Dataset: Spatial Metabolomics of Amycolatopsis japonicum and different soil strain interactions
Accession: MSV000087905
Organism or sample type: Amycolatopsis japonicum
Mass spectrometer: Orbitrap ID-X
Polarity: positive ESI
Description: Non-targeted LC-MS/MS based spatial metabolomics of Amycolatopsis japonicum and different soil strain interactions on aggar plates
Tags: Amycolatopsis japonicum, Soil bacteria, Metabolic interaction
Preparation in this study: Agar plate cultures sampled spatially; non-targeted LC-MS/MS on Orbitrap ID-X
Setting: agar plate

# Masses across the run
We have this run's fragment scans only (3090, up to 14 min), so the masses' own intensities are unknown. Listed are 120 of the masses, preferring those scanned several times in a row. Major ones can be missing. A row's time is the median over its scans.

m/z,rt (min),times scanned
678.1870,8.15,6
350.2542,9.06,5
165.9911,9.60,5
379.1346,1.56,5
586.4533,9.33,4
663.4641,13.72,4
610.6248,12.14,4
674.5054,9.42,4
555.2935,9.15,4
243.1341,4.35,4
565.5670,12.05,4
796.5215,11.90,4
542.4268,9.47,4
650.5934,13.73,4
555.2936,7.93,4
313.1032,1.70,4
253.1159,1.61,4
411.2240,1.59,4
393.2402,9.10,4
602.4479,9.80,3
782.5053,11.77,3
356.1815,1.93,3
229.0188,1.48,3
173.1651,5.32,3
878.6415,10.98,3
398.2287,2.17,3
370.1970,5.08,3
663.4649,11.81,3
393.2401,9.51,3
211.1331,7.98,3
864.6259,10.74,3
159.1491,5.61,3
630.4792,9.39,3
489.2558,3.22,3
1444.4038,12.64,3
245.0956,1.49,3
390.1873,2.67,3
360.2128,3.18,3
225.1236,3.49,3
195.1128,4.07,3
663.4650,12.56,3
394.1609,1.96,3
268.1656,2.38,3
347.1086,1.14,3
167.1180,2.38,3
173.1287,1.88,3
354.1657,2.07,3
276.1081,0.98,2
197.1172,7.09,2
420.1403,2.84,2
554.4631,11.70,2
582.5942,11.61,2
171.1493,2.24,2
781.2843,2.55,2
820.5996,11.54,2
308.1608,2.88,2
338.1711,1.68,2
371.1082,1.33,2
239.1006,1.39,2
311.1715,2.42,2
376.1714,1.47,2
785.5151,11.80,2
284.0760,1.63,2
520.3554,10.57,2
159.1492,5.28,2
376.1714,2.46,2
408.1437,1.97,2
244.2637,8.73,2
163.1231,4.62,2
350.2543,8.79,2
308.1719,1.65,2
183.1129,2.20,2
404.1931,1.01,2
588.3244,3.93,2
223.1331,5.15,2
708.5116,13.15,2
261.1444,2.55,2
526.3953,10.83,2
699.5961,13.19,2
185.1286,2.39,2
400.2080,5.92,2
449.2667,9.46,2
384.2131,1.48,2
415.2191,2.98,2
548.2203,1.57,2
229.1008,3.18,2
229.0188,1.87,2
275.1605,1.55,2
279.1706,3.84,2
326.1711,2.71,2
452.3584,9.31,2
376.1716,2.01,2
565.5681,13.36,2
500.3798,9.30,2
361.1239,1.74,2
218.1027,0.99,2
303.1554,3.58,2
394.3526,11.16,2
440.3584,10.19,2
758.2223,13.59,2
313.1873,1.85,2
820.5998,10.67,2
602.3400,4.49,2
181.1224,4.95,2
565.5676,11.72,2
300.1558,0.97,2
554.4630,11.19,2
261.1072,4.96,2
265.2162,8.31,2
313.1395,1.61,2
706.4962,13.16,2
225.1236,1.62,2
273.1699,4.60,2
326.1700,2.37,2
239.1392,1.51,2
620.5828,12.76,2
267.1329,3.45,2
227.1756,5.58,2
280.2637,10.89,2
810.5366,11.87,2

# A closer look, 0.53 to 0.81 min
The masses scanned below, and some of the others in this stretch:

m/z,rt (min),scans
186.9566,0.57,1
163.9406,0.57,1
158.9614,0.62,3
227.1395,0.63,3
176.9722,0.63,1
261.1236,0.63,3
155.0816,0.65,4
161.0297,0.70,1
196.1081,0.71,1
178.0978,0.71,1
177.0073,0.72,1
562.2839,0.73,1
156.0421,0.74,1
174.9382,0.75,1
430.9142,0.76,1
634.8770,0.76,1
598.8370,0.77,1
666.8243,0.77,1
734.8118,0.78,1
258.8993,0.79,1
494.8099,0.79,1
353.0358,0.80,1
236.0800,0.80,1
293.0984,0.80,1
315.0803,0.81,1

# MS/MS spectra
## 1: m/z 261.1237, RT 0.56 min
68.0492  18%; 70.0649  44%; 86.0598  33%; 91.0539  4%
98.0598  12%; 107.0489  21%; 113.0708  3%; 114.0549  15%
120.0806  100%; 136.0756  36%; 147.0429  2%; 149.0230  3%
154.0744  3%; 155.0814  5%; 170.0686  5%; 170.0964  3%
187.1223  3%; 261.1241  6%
Composition C14H17N2O3+; not identified further. Confidence 1.00. Class: Carboxylic acids and derivatives.
Peak formulas, by exact mass:
261.1241 = C14H17N2O3+ (precursor)
155.0814 = C7H11N2O2+
136.0756 = C8H10NO+
120.0806 = C8H10N+
114.0549 = C5H8NO2+
107.0489 = C7H7O+
98.0598 = C5H8NO+
91.0539 = C7H7+
86.0598 = C4H8NO+
70.0649 = C4H8N+
68.0492 = C4H6N+

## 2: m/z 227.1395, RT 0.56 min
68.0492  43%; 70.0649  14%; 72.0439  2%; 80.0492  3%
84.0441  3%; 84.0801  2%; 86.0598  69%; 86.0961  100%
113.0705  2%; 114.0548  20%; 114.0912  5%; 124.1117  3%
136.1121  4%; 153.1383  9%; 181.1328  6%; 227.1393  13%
C11H18N2O3, [M+H]+: cyclo(L-Leu-L-4-Hyp) or an isomer (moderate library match). CC(C)CC1NC(=O)C2CC(O)CN2C1=O.
Peak formulas, by exact mass:
227.1393 = C11H19N2O3+ (precursor)
181.1328 = C10H17N2O+
153.1383 = C9H17N2+
136.1121 = C9H14N+
114.0912 = C6H12NO+
114.0548 = C5H8NO2+
86.0961 = C5H12N+
86.0598 = C4H8NO+
68.0492 = C4H6N+

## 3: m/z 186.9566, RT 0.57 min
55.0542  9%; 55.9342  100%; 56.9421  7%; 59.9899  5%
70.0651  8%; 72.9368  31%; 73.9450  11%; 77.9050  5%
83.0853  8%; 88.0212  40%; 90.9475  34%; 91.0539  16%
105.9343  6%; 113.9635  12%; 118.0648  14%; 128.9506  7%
Likely inorganic or metal-containing ion. Confidence 0.80.

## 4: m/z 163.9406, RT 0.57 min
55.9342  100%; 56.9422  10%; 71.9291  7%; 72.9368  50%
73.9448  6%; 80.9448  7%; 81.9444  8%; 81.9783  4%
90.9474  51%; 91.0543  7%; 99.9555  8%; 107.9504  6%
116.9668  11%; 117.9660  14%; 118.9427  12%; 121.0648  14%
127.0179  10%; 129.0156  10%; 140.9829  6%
Likely inorganic or metal-containing ion. Confidence 0.80.

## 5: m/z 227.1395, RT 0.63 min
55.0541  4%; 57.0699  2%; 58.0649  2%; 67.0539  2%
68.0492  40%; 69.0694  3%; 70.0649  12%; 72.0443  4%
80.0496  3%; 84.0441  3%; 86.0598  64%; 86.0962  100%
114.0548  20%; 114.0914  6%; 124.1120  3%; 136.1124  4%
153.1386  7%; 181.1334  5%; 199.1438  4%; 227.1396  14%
[M+H]+ of C11H18N2O3. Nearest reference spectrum cyclo(L-Leu-L-4-Hyp), CC(C)CC1NC(=O)C2CC(O)CN2C1=O; the fit is partial, so an isomer is as likely.
Peak formulas, by exact mass:
227.1396 = C11H19N2O3+ (precursor)
199.1438 = C10H19N2O2+
181.1334 = C10H17N2O+
153.1386 = C9H17N2+
136.1124 = C9H14N+
114.0914 = C6H12NO+
114.0548 = C5H8NO2+
86.0962 = C5H12N+
86.0598 = C4H8NO+
68.0492 = C4H6N+

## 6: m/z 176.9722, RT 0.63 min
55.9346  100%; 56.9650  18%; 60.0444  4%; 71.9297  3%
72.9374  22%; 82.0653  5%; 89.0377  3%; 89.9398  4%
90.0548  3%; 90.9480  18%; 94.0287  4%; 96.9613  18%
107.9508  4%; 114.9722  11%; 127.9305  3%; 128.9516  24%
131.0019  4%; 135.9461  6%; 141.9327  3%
Likely inorganic or metal-containing ion. Confidence 0.80.

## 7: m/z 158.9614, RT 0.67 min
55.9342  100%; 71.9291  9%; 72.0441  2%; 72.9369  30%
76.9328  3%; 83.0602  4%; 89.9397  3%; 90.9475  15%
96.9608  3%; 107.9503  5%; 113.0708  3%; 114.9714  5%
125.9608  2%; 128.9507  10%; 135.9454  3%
Likely salt cluster ion. Confidence 0.80.

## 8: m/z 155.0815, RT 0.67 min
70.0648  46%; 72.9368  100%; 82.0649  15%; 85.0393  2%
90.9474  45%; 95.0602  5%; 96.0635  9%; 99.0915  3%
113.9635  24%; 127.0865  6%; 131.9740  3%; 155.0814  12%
Ion formula probably C7H11N2O2+. Some main peaks are unassigned, so the spectrum may be mixed.

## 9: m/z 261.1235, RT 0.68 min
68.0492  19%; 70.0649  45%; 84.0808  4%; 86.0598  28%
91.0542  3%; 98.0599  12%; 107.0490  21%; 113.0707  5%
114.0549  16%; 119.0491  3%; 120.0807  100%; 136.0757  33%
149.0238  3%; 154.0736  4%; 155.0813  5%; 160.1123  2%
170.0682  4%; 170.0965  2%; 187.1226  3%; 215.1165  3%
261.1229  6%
Composition C14H17N2O3+; not identified further. Confidence 1.00.
Peak formulas, by exact mass:
261.1229 = C14H17N2O3+ (precursor)
155.0813 = C7H11N2O2+
136.0757 = C8H10NO+
120.0807 = C8H10N+
114.0549 = C5H8NO2+
113.0707 = C5H9N2O+
107.0490 = C7H7O+
98.0599 = C5H8NO+
86.0598 = C4H8NO+
70.0649 = C4H8N+
68.0492 = C4H6N+

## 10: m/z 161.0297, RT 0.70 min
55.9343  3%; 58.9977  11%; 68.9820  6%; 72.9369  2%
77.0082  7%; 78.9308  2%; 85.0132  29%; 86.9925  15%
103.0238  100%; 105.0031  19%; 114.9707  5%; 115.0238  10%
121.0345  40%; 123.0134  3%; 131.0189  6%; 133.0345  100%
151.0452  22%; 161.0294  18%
Probably not a sample metabolite as such: magnesium adduct ion, MgC4H9O5+. Confidence 0.63.

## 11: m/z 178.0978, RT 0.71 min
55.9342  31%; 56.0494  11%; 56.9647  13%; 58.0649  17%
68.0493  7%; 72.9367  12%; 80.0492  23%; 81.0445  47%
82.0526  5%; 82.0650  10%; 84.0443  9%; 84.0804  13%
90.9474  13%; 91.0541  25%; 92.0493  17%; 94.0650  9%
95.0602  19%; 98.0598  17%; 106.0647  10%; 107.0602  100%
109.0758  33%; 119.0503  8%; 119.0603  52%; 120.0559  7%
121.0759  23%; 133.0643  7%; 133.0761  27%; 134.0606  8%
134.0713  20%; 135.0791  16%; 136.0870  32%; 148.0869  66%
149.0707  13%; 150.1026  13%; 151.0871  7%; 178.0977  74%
Ion formula probably C9H12N3O+. Confidence 0.79.
Peak formulas, by exact mass:
178.0977 = C9H12N3O+ (precursor)
151.0871 = C8H11N2O+
150.1026 = C8H12N3+
149.0707 = C8H9N2O+
148.0869 = C8H10N3+
136.0870 = C7H10N3+
135.0791 = C7H9N3+•
134.0713 = C7H8N3+
134.0606 = C8H8NO+
133.0761 = C8H9N2+
121.0759 = C7H9N2+
120.0559 = C6H6N3+
119.0603 = C7H7N2+
109.0758 = C6H9N2+
107.0602 = C6H7N2+
106.0647 = C7H8N+
98.0598 = C5H8NO+
95.0602 = C5H7N2+
94.0650 = C6H8N+
92.0493 = C6H6N+
91.0541 = C7H7+
84.0804 = C5H10N+
84.0443 = C4H6NO+
82.0650 = C5H8N+
81.0445 = C4H5N2+
80.0492 = C5H6N+
68.0493 = C4H6N+
58.0649 = C3H8N+
56.0494 = C3H6N+

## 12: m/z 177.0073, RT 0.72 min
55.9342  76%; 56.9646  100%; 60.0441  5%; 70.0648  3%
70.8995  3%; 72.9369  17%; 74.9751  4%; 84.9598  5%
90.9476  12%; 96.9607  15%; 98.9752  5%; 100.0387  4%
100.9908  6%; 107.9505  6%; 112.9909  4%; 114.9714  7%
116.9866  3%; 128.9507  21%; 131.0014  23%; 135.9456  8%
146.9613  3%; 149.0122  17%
Likely inorganic or metal-containing ion. Confidence 0.80.

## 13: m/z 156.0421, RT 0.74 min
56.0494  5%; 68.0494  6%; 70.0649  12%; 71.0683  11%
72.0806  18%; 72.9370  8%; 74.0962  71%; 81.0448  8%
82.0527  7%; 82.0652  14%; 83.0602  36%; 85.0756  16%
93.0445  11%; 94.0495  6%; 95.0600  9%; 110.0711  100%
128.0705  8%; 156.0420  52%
Low-mass fragments fit 93.0445 C5H5N2+, 81.0448 C4H5N2+, 72.0806 C4H10N+, 68.0494 C4H6N+, 56.0494 C3H6N+. No formula scored well. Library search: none.

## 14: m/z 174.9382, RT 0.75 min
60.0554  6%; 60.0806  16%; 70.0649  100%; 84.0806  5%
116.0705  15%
No formula scored well. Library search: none.

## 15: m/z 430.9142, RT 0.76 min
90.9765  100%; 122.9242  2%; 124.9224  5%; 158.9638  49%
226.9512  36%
Likely salt cluster ion. Confidence 0.84.

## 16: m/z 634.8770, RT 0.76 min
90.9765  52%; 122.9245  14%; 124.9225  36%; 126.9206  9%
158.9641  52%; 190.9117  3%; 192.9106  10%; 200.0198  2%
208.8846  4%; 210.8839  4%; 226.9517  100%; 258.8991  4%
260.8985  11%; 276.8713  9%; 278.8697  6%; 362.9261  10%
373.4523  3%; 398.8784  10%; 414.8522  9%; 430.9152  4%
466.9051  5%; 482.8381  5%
Likely salt cluster ion. Confidence 0.80.

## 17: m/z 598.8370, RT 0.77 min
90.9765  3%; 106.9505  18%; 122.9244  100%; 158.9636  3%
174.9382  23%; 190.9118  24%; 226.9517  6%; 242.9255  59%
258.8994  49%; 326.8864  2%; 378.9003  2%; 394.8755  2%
Likely inorganic or metal-containing ion. Confidence 0.80.

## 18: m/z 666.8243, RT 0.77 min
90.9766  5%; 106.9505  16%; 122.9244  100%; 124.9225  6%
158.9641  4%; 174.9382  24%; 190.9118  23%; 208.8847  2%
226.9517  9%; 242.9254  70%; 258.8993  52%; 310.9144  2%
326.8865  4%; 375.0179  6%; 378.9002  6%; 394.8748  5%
Likely inorganic or metal-containing ion. Confidence 0.80.

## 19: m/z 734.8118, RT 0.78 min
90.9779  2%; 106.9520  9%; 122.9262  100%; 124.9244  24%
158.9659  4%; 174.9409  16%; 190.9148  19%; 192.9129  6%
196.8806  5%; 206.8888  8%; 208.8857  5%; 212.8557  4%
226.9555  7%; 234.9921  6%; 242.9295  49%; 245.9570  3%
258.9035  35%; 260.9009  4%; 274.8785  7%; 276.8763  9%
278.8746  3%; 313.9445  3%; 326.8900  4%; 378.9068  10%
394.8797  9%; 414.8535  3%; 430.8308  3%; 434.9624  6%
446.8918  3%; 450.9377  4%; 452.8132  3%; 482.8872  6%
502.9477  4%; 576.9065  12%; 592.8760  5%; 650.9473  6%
Probably not a sample metabolite as such: salt cluster ion, C10O10F15Na4K2+. Confidence 0.88.

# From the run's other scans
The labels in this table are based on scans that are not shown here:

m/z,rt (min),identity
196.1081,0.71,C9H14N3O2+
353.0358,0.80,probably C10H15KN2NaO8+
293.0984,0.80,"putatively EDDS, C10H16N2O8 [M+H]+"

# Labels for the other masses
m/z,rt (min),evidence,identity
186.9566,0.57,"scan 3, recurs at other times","probably an inorganic or metal-containing ion (perhaps background, or a peak's tail)"
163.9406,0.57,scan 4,probably an inorganic or metal-containing ion
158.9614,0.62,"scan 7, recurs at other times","probably a salt cluster ion (perhaps background, or a peak's tail)"
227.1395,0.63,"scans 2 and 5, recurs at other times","tentatively cyclo(L-Leu-L-4-Hyp) or an isomer, C11H18N2O3 [M+H]+ (perhaps background, or a peak's tail)"
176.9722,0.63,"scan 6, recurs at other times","probably an inorganic or metal-containing ion (perhaps background, or a peak's tail)"
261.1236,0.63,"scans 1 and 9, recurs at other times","C14H17N2O3+ (perhaps background, or a peak's tail)"
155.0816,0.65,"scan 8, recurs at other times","tentatively C7H11N2O2+ (the spectrum may be mixed) (perhaps background, or a peak's tail)"
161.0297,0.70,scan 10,probably a magnesium adduct ion
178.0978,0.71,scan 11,tentatively C9H12N3O+
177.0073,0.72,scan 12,probably an inorganic or metal-containing ion
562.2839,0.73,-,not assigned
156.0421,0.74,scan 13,not assigned
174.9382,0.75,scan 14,not assigned
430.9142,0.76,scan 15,probably a salt cluster ion
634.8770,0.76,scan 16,probably a salt cluster ion
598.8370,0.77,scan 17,probably an inorganic or metal-containing ion
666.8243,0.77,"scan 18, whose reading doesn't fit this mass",not assigned
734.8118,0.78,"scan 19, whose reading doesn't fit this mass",not assigned
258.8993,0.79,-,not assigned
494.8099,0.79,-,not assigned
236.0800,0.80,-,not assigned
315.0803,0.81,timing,probably [M+Na]+ of the molecule that gives 293.0984 (putatively EDDS)

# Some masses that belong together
- At 0.80 min, 2 masses probably come from one molecule, putatively EDDS (C10H16N2O8): 293.0984 [M+H]+ and 315.0803 [M+Na]+.